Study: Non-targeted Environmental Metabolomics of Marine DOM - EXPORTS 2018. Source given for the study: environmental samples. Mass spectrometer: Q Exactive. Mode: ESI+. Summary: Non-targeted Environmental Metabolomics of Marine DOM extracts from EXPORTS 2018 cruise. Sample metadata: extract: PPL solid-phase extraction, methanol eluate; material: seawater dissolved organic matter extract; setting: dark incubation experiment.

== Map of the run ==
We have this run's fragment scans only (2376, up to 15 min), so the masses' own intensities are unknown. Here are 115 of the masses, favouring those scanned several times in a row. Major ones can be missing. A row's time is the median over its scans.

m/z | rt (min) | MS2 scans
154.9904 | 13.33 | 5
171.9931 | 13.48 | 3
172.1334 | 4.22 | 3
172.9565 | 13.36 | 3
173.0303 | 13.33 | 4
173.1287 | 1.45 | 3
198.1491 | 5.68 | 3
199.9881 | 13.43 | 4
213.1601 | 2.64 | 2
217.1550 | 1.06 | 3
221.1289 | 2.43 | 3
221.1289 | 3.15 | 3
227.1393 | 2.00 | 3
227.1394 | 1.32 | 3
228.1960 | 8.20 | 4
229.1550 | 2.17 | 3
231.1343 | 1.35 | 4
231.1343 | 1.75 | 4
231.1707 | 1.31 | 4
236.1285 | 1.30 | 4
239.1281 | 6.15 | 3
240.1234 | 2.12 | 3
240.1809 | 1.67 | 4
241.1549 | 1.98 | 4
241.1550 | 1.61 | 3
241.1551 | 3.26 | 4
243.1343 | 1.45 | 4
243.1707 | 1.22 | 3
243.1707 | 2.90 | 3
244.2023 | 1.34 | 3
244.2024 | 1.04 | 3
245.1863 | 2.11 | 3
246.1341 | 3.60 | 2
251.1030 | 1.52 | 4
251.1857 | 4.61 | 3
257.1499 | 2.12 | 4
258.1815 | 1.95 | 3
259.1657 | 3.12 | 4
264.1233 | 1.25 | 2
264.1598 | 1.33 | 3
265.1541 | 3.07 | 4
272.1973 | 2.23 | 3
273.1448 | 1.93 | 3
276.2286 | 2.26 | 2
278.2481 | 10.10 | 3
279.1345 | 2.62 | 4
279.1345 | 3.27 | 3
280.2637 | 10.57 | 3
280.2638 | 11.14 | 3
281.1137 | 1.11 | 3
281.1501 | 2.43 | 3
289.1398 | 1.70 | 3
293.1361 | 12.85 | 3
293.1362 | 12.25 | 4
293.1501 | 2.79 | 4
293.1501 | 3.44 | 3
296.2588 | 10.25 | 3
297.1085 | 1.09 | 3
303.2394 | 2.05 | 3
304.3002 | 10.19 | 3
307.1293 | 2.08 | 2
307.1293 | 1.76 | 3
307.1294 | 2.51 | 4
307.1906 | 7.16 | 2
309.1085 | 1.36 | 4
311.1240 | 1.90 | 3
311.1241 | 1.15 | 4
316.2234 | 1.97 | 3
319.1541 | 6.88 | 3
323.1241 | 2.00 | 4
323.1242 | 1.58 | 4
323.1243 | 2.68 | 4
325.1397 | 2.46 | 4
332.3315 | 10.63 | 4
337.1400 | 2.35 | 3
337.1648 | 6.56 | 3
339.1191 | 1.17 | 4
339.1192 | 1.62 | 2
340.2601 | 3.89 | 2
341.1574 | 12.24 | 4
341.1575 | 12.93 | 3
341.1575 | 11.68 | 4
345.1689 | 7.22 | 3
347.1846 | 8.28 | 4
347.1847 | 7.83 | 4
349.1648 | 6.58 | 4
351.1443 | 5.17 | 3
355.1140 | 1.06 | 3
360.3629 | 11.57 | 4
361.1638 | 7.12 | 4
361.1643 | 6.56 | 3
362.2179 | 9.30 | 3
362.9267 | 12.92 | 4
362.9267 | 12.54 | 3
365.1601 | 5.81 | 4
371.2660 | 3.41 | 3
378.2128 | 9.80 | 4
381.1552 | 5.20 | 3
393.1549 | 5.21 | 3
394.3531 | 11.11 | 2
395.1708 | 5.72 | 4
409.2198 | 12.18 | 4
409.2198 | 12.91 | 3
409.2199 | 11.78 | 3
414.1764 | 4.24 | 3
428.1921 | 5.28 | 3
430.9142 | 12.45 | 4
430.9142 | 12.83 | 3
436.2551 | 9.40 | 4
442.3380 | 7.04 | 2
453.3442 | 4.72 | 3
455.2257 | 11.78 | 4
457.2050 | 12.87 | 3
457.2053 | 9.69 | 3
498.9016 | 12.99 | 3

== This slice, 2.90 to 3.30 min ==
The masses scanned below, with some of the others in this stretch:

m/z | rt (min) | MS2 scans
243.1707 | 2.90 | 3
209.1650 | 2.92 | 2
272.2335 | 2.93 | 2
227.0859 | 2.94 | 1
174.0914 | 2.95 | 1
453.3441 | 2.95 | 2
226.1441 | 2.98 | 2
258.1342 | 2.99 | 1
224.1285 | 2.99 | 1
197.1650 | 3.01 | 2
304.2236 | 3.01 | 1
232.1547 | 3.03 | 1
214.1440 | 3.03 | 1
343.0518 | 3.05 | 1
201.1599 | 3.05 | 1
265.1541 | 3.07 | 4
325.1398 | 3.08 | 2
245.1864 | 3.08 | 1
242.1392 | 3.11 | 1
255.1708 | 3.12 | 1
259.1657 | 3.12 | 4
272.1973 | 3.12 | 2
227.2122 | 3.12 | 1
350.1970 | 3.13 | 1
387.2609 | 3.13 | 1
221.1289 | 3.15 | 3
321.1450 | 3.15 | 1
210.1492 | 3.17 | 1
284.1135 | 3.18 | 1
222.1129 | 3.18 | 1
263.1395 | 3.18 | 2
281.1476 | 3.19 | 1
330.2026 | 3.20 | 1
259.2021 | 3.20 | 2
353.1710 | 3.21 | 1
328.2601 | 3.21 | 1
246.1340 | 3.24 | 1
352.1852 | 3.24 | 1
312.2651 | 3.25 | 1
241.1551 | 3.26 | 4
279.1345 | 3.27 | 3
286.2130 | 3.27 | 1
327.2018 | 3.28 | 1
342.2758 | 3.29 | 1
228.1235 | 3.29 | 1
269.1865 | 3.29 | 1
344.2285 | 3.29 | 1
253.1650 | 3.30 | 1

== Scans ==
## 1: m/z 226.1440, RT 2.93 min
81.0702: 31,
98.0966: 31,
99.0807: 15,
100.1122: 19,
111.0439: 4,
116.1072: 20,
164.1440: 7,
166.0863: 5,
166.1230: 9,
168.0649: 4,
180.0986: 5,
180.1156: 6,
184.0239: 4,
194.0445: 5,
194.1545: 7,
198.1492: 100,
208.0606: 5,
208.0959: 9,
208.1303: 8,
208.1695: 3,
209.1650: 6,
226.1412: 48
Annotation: The ion is C12H20NO3+. Confidence 1.00.
Assigned peaks: 198.1492 C11H20NO2+ (CO lost); 166.1230 C10H16NO+ (C2H4O2 lost); 166.0863 C9H12NO2+ (C3H8O lost); 164.1440 C11H18N+ (CH2O3 lost); 116.1072 C6H14NO+; 111.0439 C6H7O2+; 100.1122 C6H14N+; 99.0807 C6H11O+; 98.0966 C6H12N+; 81.0702 C6H9+

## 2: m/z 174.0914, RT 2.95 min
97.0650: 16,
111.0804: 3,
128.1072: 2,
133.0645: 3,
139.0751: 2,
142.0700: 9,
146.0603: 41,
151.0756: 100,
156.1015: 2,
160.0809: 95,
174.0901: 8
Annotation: Best ion formula, uncertain: C11H12NO+. This ion alone may not settle the call. Much of the strong signal is not assigned to this ion.

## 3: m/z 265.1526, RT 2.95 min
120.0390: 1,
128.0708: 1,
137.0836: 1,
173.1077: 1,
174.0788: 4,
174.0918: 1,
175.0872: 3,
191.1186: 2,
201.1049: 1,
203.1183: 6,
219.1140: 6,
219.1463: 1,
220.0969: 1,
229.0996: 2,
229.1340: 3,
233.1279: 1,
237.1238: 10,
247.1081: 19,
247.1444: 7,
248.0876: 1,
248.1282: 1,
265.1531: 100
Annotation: The ion is C12H22N2NaO3+. This ion alone may not settle the call.

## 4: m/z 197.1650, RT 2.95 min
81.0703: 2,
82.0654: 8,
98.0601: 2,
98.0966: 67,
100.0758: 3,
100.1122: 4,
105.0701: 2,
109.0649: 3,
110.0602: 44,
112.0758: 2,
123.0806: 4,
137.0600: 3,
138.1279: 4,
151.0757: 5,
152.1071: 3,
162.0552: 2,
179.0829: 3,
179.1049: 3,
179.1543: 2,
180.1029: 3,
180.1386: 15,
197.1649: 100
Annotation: The ion is C11H21N2O+. Confidence 0.99.
Assigned peaks: 197.1649 C11H21N2O+ precursor; 180.1386 C11H18NO+ (NH3 lost); 152.1071 C9H14NO+ (C2H7N lost); 138.1279 C9H16N+ (C2H5NO lost); 110.0602 C6H8NO+ (C5H13N lost); 100.1122 C6H14N+ (C5H7NO lost); 100.0758 C5H10NO+ (C6H11N lost); 98.0966 C6H12N+ (C5H9NO lost); 82.0654 C5H8N+

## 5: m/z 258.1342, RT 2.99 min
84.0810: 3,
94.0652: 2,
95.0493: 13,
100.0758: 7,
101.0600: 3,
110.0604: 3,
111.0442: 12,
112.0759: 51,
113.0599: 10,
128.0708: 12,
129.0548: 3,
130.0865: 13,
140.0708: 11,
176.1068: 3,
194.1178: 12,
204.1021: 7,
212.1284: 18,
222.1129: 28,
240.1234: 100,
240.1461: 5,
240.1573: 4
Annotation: The ion is C12H20NO5+. Confidence 1.00.
Assigned peaks: 240.1234 C12H18NO4+ (H2O lost); 222.1129 C12H16NO3+ (2 H2O lost); 212.1284 C11H18NO3+ (CH2O2 lost); 204.1021 C12H14NO2+ (3 H2O lost); 194.1178 C11H16NO2+ (CH2O2 + H2O lost); 140.0708 C7H10NO2+; 130.0865 C6H12NO2+; 128.0708 C6H10NO2+; 113.0599 C6H9O2+; 112.0759 C6H10NO+; 111.0442 C6H7O2+; 100.0758 C5H10NO+; 95.0493 C6H7O+

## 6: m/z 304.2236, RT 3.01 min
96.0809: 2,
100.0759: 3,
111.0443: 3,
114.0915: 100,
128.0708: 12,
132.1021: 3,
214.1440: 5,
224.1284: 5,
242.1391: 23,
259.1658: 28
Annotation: Best ion formula, uncertain: C14H30N3O4+. Confidence 0.54.
Assigned peaks: 259.1658 C12H23N2O4+ (C2H7N lost); 214.1440 C11H20NO3+ (C3H10N2O lost); 128.0708 C6H10NO2+; 114.0915 C6H12NO+

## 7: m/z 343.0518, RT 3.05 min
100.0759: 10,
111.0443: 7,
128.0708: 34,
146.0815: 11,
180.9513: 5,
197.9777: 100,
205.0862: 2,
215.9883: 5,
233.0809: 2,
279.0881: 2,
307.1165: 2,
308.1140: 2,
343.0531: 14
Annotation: Best ion formula, uncertain: C14H16ClN2O4S+. Confidence 0.57.
Chance of each structure for C14H15ClN2O4S [M+H]+: CC(C)C(NC(=O)Cn1c(=O)sc2cccc(Cl)c21)C(=O)O (in silico), p=0.10; none of these, p=0.90
Assigned peaks: 343.0531 C14H16ClN2O4S+ precursor; 215.9883 C8H7ClNO2S+; 197.9777 C8H5ClNOS+; 146.0815 C6H12NO3+; 128.0708 C6H10NO2+; 111.0443 C6H7O2+; 100.0759 C5H10NO+

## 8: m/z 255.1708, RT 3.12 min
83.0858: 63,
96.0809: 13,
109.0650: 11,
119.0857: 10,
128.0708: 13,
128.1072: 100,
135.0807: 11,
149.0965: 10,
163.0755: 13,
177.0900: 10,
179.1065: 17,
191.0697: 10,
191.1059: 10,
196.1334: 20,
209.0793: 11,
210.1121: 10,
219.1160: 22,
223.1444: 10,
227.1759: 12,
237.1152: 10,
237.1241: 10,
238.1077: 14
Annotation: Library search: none. Tentative formulas, best first: C13H23N2O3+ 0.82. If right, neutral C13H22N2O3, [M+H]+. Assuming C13H23N2O3+: assigned product ions: 227.1759 C12H23N2O2+, 223.1444 C12H19N2O2+, 210.1121 C11H16NO3+, 196.1334 C11H18NO2+, 191.1059 C12H15O2+, 179.1065 C11H15O2+, 163.0755 C10H11O2+, 149.0965 C10H13O+, 135.0807 C9H11O+, 128.1072 C7H14NO+, 128.0708 C6H10NO2+, 119.0857 C9H11+, 109.0650 C7H9O+, 96.0809 C6H10N+, 83.0858 C6H11+. Neutral losses: CO to 227.1759.

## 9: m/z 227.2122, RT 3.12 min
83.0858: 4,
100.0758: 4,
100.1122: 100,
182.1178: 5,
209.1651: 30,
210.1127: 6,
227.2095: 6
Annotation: Ion C13H27N2O+, likely [M+H]+ of C13H26N2O; structure open. Confidence 0.82.
Assigned peaks: 227.2095 C13H27N2O+ precursor; 100.1122 C6H14N+; 83.0858 C6H11+

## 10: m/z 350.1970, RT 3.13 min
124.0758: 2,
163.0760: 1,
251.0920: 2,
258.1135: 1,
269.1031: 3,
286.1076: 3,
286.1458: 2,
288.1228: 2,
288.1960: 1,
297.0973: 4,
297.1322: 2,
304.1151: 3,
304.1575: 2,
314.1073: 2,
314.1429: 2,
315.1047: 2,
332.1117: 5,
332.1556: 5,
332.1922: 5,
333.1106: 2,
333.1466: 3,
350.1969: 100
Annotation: Reads as metal adduct ion. Confidence 0.51.

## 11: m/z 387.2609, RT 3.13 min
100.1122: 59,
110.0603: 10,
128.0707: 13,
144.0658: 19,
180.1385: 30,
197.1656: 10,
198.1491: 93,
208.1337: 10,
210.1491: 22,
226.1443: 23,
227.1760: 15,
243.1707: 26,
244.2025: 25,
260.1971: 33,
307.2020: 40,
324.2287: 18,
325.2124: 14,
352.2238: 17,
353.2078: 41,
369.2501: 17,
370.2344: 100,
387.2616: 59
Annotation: Ion C18H35N4O5+, likely [M+H]+ of C18H34N4O5; structure open. Confidence 0.88.
Assigned peaks: 387.2616 C18H35N4O5+ precursor; 370.2344 C18H32N3O5+ (NH3 lost); 369.2501 C18H33N4O4+ (H2O lost); 352.2238 C18H30N3O4+ (H2O + NH3 lost); 325.2124 C17H29N2O4+ (CH6N2O lost); 324.2287 C17H30N3O3+ (CH5NO2 lost); 307.2020 C17H27N2O3+; 260.1971 C12H26N3O3+; 244.2025 C12H26N3O2+; 243.1707 C12H23N2O3+; 227.1760 C12H23N2O2+; 226.1443 C12H20NO3+; 210.1491 C12H20NO2+; 208.1337 C12H18NO2+; 198.1491 C11H20NO2+; 197.1656 C11H21N2O+; 180.1385 C11H18NO+; 144.0658 C6H10NO3+; 128.0707 C6H10NO2+; 110.0603 C6H8NO+; 100.1122 C6H14N+

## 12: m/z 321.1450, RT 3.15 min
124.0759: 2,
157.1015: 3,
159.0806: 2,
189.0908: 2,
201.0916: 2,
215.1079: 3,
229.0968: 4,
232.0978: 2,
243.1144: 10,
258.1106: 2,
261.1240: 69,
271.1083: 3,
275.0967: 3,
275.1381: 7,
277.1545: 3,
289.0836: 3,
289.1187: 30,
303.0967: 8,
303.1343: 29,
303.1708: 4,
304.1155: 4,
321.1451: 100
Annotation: The ion is C16H21N2O5+. Confidence 1.00.
Assigned peaks: 321.1451 C16H21N2O5+ precursor; 303.1343 C16H19N2O4+ (H2O lost); 289.1187 C15H17N2O4+ (CH4O lost); 271.1083 C15H15N2O3+; 261.1240 C14H17N2O3+ (C2H4O2 lost); 229.0968 C13H13N2O2+ (C3H8O3 lost); 157.1015 C12H13+

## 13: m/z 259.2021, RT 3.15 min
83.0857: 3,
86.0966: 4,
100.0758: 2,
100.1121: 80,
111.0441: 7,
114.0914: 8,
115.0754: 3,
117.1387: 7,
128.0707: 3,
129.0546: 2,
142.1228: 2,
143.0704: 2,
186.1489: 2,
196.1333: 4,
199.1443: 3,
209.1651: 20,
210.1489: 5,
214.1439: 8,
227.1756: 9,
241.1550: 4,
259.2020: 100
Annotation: Ion C13H27N2O3+, likely [M+H]+ of C13H26N2O3; structure open. Confidence 0.98.
Chance of each structure for C13H26N2O3 [M+H]+: 7-(6-aminohexylamino)-7-oxoheptanoic acid, NCCCCCCNC(=O)CCCCCC(=O)O, p=0.47; methyl 6-(6-aminohexylamino)-6-oxohexanoate, COC(=O)CCCCC(=O)NCCCCCCN, p=0.10; none of these, p=0.43
Assigned peaks: 259.2020 C13H27N2O3+ precursor; 227.1756 C12H23N2O2+ (CH4O lost); 214.1439 C11H20NO3+ (C2H7N lost); 210.1489 C12H20NO2+; 209.1651 C12H21N2O+; 196.1333 C11H18NO2+; 117.1387 C6H17N2+; 114.0914 C6H12NO+; 111.0441 C6H7O2+; 100.1121 C6H14N+; 86.0966 C5H12N+; 83.0857 C6H11+

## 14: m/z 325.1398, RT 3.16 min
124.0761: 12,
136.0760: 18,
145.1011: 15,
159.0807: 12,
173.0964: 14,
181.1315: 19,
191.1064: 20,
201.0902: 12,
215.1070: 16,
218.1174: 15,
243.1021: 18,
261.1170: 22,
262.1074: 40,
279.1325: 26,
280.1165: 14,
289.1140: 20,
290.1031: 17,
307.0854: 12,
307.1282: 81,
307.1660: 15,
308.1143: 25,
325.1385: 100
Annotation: The ion is C15H21N2O6+. Confidence 0.99.
Assigned peaks: 325.1385 C15H21N2O6+ precursor; 307.1282 C15H19N2O5+ (H2O lost); 290.1031 C15H16NO5+ (H2O + NH3 lost); 262.1074 C14H16NO4+ (CH5NO2 lost); 218.1174 C13H16NO2+; 215.1070 C14H15O2+; 191.1064 C12H15O2+; 173.0964 C12H13O+; 159.0807 C11H11O+; 145.1011 C11H13+; 136.0760 C8H10NO+; 124.0761 C7H10NO+

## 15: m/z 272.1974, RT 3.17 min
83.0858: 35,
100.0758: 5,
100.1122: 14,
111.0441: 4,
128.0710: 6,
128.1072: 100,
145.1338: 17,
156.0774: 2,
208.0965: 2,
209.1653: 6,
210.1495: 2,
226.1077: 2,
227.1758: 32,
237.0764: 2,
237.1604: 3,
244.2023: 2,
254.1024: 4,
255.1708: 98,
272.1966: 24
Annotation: The ion is C13H26N3O3+. Confidence 0.96.
Assigned peaks: 272.1966 C13H26N3O3+ precursor; 255.1708 C13H23N2O3+ (NH3 lost); 227.1758 C12H23N2O2+ (CH3NO lost); 209.1653 C12H21N2O+ (CH5NO2 lost); 145.1338 C7H17N2O+; 128.1072 C7H14NO+; 128.0710 C6H10NO2+; 111.0441 C6H7O2+; 100.1122 C6H14N+; 100.0758 C5H10NO+; 83.0858 C6H11+

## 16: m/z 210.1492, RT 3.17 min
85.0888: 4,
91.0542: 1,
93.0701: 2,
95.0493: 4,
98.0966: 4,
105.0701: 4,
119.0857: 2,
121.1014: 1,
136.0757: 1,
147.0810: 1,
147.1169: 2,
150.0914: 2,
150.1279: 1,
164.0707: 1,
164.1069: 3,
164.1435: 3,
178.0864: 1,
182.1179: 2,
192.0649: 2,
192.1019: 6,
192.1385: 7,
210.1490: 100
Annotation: The ion is C12H20NO2+. Confidence 1.00.
Assigned peaks: 210.1490 C12H20NO2+ precursor; 192.1385 C12H18NO+ (H2O lost); 182.1179 C10H16NO2+ (C2H4 lost); 164.1435 C11H18N+ (CH2O2 lost); 164.1069 C10H14NO+ (C2H6O lost); 150.1279 C10H16N+ (C2H4O2 lost); 150.0914 C9H12NO+ (C3H8O lost); 147.1169 C11H15+ (CH5NO2 lost); 147.0810 C10H11O+; 136.0757 C8H10NO+ (C4H10O lost); 121.1014 C9H13+ (C3H7NO2 lost); 119.0857 C9H11+ (C3H9NO2 lost); 105.0701 C8H9+; 98.0966 C6H12N+; 95.0493 C6H7O+; 93.0701 C7H9+; 91.0542 C7H7+

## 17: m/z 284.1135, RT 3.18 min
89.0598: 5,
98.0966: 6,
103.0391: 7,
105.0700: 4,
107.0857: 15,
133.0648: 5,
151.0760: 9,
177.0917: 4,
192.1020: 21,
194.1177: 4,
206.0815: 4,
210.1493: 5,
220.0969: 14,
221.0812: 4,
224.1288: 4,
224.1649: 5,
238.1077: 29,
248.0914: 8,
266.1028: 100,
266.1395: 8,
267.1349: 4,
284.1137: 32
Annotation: Ion C13H18NO6+, likely [M+H]+ of C13H17NO6; structure open. Confidence 0.94.
Assigned peaks: 284.1137 C13H18NO6+ precursor; 266.1028 C13H16NO5+ (H2O lost); 248.0914 C13H14NO4+ (2 H2O lost); 238.1077 C12H16NO4+ (CH2O2 lost); 221.0812 C12H13O4+ (CH5NO2 lost); 220.0969 C12H14NO3+ (CH2O2 + H2O lost); 206.0815 C11H12NO3+ (C2H6O3 lost); 194.1177 C11H16NO2+ (C2H2O4 lost); 192.1020 C11H14NO2+ (C2H4O4 lost); 151.0760 C9H11O2+; 133.0648 C9H9O+; 107.0857 C8H11+; 105.0700 C8H9+; 103.0391 C4H7O3+; 98.0966 C6H12N+; 89.0598 C4H9O2+

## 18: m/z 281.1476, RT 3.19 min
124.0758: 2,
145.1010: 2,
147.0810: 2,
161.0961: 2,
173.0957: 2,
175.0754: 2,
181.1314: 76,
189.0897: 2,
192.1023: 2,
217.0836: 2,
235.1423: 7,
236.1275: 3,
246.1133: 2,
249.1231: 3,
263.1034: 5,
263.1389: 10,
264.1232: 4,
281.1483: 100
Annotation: Ion C12H22N2NaO4+, likely [M+Na]+ of C12H22N2O4; structure open. Confidence 0.98.
Assigned peaks: 281.1483 C12H22N2NaO4+ precursor; 235.1423 C11H20N2NaO2+ (CH2O2 lost); 181.1314 C8H18N2NaO+

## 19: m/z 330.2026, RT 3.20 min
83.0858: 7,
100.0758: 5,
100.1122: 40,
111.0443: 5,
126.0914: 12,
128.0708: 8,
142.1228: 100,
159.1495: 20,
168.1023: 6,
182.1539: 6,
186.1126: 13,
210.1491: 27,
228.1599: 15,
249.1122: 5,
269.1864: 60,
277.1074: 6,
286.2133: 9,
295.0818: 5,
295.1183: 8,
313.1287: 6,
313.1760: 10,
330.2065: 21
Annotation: The ion is C15H28N3O5+. Confidence 1.00.
Assigned peaks: 330.2065 C15H28N3O5+ precursor; 313.1760 C15H25N2O5+ (NH3 lost); 286.2133 C14H28N3O3+ (CO2 lost); 269.1864 C14H25N2O3+ (CH3NO2 lost); 228.1599 C12H22NO3+; 210.1491 C12H20NO2+; 186.1126 C9H16NO3+; 182.1539 C11H20NO+; 168.1023 C9H14NO2+; 159.1495 C8H19N2O+; 142.1228 C8H16NO+; 128.0708 C6H10NO2+; 126.0914 C7H12NO+; 111.0443 C6H7O2+; 100.1122 C6H14N+; 100.0758 C5H10NO+; 83.0858 C6H11+

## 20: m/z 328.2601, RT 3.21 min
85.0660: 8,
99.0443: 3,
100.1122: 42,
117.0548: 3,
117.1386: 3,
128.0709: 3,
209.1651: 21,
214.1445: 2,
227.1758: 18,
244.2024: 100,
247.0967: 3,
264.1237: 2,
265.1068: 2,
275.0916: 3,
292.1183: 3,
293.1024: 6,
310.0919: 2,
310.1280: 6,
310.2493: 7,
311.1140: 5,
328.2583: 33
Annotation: Ion C17H34N3O3+, likely [M+H]+ of C17H33N3O3; structure open. Confidence 0.87.
Assigned peaks: 328.2583 C17H34N3O3+ precursor; 310.2493 C17H32N3O2+ (H2O lost); 244.2024 C12H26N3O2+ (C5H8O lost); 227.1758 C12H23N2O2+; 209.1651 C12H21N2O+; 100.1122 C6H14N+

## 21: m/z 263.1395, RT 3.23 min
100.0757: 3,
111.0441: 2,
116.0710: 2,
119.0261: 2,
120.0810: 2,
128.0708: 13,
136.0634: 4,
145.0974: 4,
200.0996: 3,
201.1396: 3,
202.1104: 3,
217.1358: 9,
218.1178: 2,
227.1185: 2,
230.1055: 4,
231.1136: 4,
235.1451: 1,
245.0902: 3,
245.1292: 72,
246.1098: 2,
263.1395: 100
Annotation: The ion is C14H19N2O3+. Confidence 1.00.
Assigned peaks: 263.1395 C14H19N2O3+ precursor; 245.1292 C14H17N2O2+ (H2O lost); 231.1136 C13H15N2O2+ (CH4O lost); 201.1396 C13H17N2+ (CH2O3 lost); 145.0974 C6H13N2O2+; 128.0708 C6H10NO2+

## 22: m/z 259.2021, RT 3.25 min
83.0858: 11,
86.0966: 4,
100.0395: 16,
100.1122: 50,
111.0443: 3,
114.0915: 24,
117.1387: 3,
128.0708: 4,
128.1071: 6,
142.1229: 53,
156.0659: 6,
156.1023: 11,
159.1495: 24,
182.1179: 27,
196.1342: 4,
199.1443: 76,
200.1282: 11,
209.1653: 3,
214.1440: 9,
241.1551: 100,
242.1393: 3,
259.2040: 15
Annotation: The ion is C13H27N2O3+. Confidence 1.00.
Assigned peaks: 259.2040 C13H27N2O3+ precursor; 214.1440 C11H20NO3+ (C2H7N lost); 200.1282 C10H18NO3+ (C3H9N lost); 199.1443 C10H19N2O2+ (C3H8O lost); 182.1179 C10H16NO2+; 159.1495 C8H19N2O+; 156.1023 C8H14NO2+; 142.1229 C8H16NO+; 128.1071 C7H14NO+; 114.0915 C6H12NO+; 100.1122 C6H14N+; 100.0395 C4H6NO2+; 83.0858 C6H11+

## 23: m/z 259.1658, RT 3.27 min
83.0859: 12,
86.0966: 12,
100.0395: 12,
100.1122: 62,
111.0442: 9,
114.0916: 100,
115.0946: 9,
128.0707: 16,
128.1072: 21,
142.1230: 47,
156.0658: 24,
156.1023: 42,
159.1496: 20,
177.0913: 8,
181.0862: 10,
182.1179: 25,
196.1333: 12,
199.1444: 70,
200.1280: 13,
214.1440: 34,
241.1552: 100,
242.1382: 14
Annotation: Appears at about the same time as scan 18, and together they fit one molecule, C12H22N2O4, as [M+Na]+ there and [M+H]+ here. That would make the ion C12H23N2O4+.
Chance of each structure for C12H22N2O4 [M+H]+: CC(=O)NCCCCCCNC(=O)CCC(=O)O (in silico), p=0.17; none of these, p=0.83
Assigned peaks: 242.1382 C12H20NO4+ (NH3 lost); 241.1552 C12H21N2O3+ (H2O lost); 214.1440 C11H20NO3+ (CH3NO lost); 200.1280 C10H18NO3+ (C2H5NO lost); 199.1444 C10H19N2O2+ (C2H4O2 lost); 196.1333 C11H18NO2+ (CH5NO2 lost); 182.1179 C10H16NO2+ (C2H7NO2 lost); 181.0862 C10H13O3+; 177.0913 C11H13O2+; 159.1496 C8H19N2O+; 156.1023 C8H14NO2+; 156.0658 C7H10NO3+; 142.1230 C8H16NO+; 128.1072 C7H14NO+; 128.0707 C6H10NO2+; 114.0916 C6H12NO+; 111.0442 C6H7O2+; 100.1122 C6H14N+; 100.0395 C4H6NO2+; 86.0966 C5H12N+; 83.0859 C6H11+

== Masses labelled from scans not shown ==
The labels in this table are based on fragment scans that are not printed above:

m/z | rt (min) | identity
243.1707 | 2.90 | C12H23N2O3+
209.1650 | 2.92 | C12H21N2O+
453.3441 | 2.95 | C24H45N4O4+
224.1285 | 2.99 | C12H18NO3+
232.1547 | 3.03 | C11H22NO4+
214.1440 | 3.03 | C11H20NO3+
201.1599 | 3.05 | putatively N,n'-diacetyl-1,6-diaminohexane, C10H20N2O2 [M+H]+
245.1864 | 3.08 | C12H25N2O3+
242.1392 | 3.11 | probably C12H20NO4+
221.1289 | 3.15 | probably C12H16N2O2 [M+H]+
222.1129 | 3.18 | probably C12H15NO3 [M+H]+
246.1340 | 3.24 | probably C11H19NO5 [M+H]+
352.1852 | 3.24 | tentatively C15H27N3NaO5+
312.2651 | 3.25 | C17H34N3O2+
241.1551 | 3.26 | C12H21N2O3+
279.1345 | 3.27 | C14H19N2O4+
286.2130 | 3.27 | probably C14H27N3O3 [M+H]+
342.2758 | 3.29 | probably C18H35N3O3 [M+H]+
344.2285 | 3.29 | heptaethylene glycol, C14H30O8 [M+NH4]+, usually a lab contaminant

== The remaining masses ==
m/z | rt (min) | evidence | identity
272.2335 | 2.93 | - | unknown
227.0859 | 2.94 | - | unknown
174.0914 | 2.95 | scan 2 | tentatively C11H12NO+ (the spectrum may be mixed)
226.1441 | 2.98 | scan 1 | C12H20NO3+
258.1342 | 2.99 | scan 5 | C12H20NO5+
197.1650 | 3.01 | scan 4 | C11H21N2O+
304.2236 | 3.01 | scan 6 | tentatively C14H30N3O4+
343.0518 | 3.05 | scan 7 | tentatively C14H16ClN2O4S+
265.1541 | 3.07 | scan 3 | probably C12H22N2NaO3+
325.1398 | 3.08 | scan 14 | C15H21N2O6+
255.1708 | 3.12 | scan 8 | unknown
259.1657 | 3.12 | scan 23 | probably C12H22N2O4 [M+H]+
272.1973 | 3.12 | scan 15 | C13H26N3O3+
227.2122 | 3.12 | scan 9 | probably C13H26N2O [M+H]+
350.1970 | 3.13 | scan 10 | probably a metal adduct ion
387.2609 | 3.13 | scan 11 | probably C18H34N4O5 [M+H]+
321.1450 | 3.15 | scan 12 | C16H21N2O5+
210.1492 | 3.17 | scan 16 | C12H20NO2+
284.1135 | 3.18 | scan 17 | probably C13H17NO6 [M+H]+
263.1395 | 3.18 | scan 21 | C14H19N2O3+
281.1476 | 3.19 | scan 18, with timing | probably [M+Na]+ of the molecule that gives 259.1657 (C12H22N2O4)
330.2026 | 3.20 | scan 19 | C15H28N3O5+
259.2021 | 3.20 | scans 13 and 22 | probably C13H26N2O3 [M+H]+
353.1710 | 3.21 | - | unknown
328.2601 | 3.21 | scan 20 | probably C17H33N3O3 [M+H]+
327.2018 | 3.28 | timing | probably [M+H]+ of the molecule that gives 344.2285 (heptaethylene glycol), usually a lab contaminant
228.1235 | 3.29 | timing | probably [M+H-H2O]+ of the molecule that gives 246.1340 (C11H19NO5)
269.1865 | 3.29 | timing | probably [M+H-NH3]+ of the molecule that gives 286.2130 (C14H27N3O3)
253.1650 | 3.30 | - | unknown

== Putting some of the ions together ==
- At 3.12 min, 2 masses probably come from one molecule, C12H22N2O4: 259.1657 [M+H]+ and 281.1476 [M+Na]+.
- At 3.24 min, 2 masses probably come from one molecule, C11H19NO5: 246.1340 [M+H]+ and 228.1235 [M+H-H2O]+.
- At 3.27 min, 2 masses probably come from one molecule, C14H27N3O3: 286.2130 [M+H]+ and 269.1865 [M+H-NH3]+.
- At 3.29 min, 2 masses probably come from one molecule, heptaethylene glycol (C14H30O8), usually a lab contaminant: 344.2285 [M+NH4]+ and 327.2018 [M+H]+.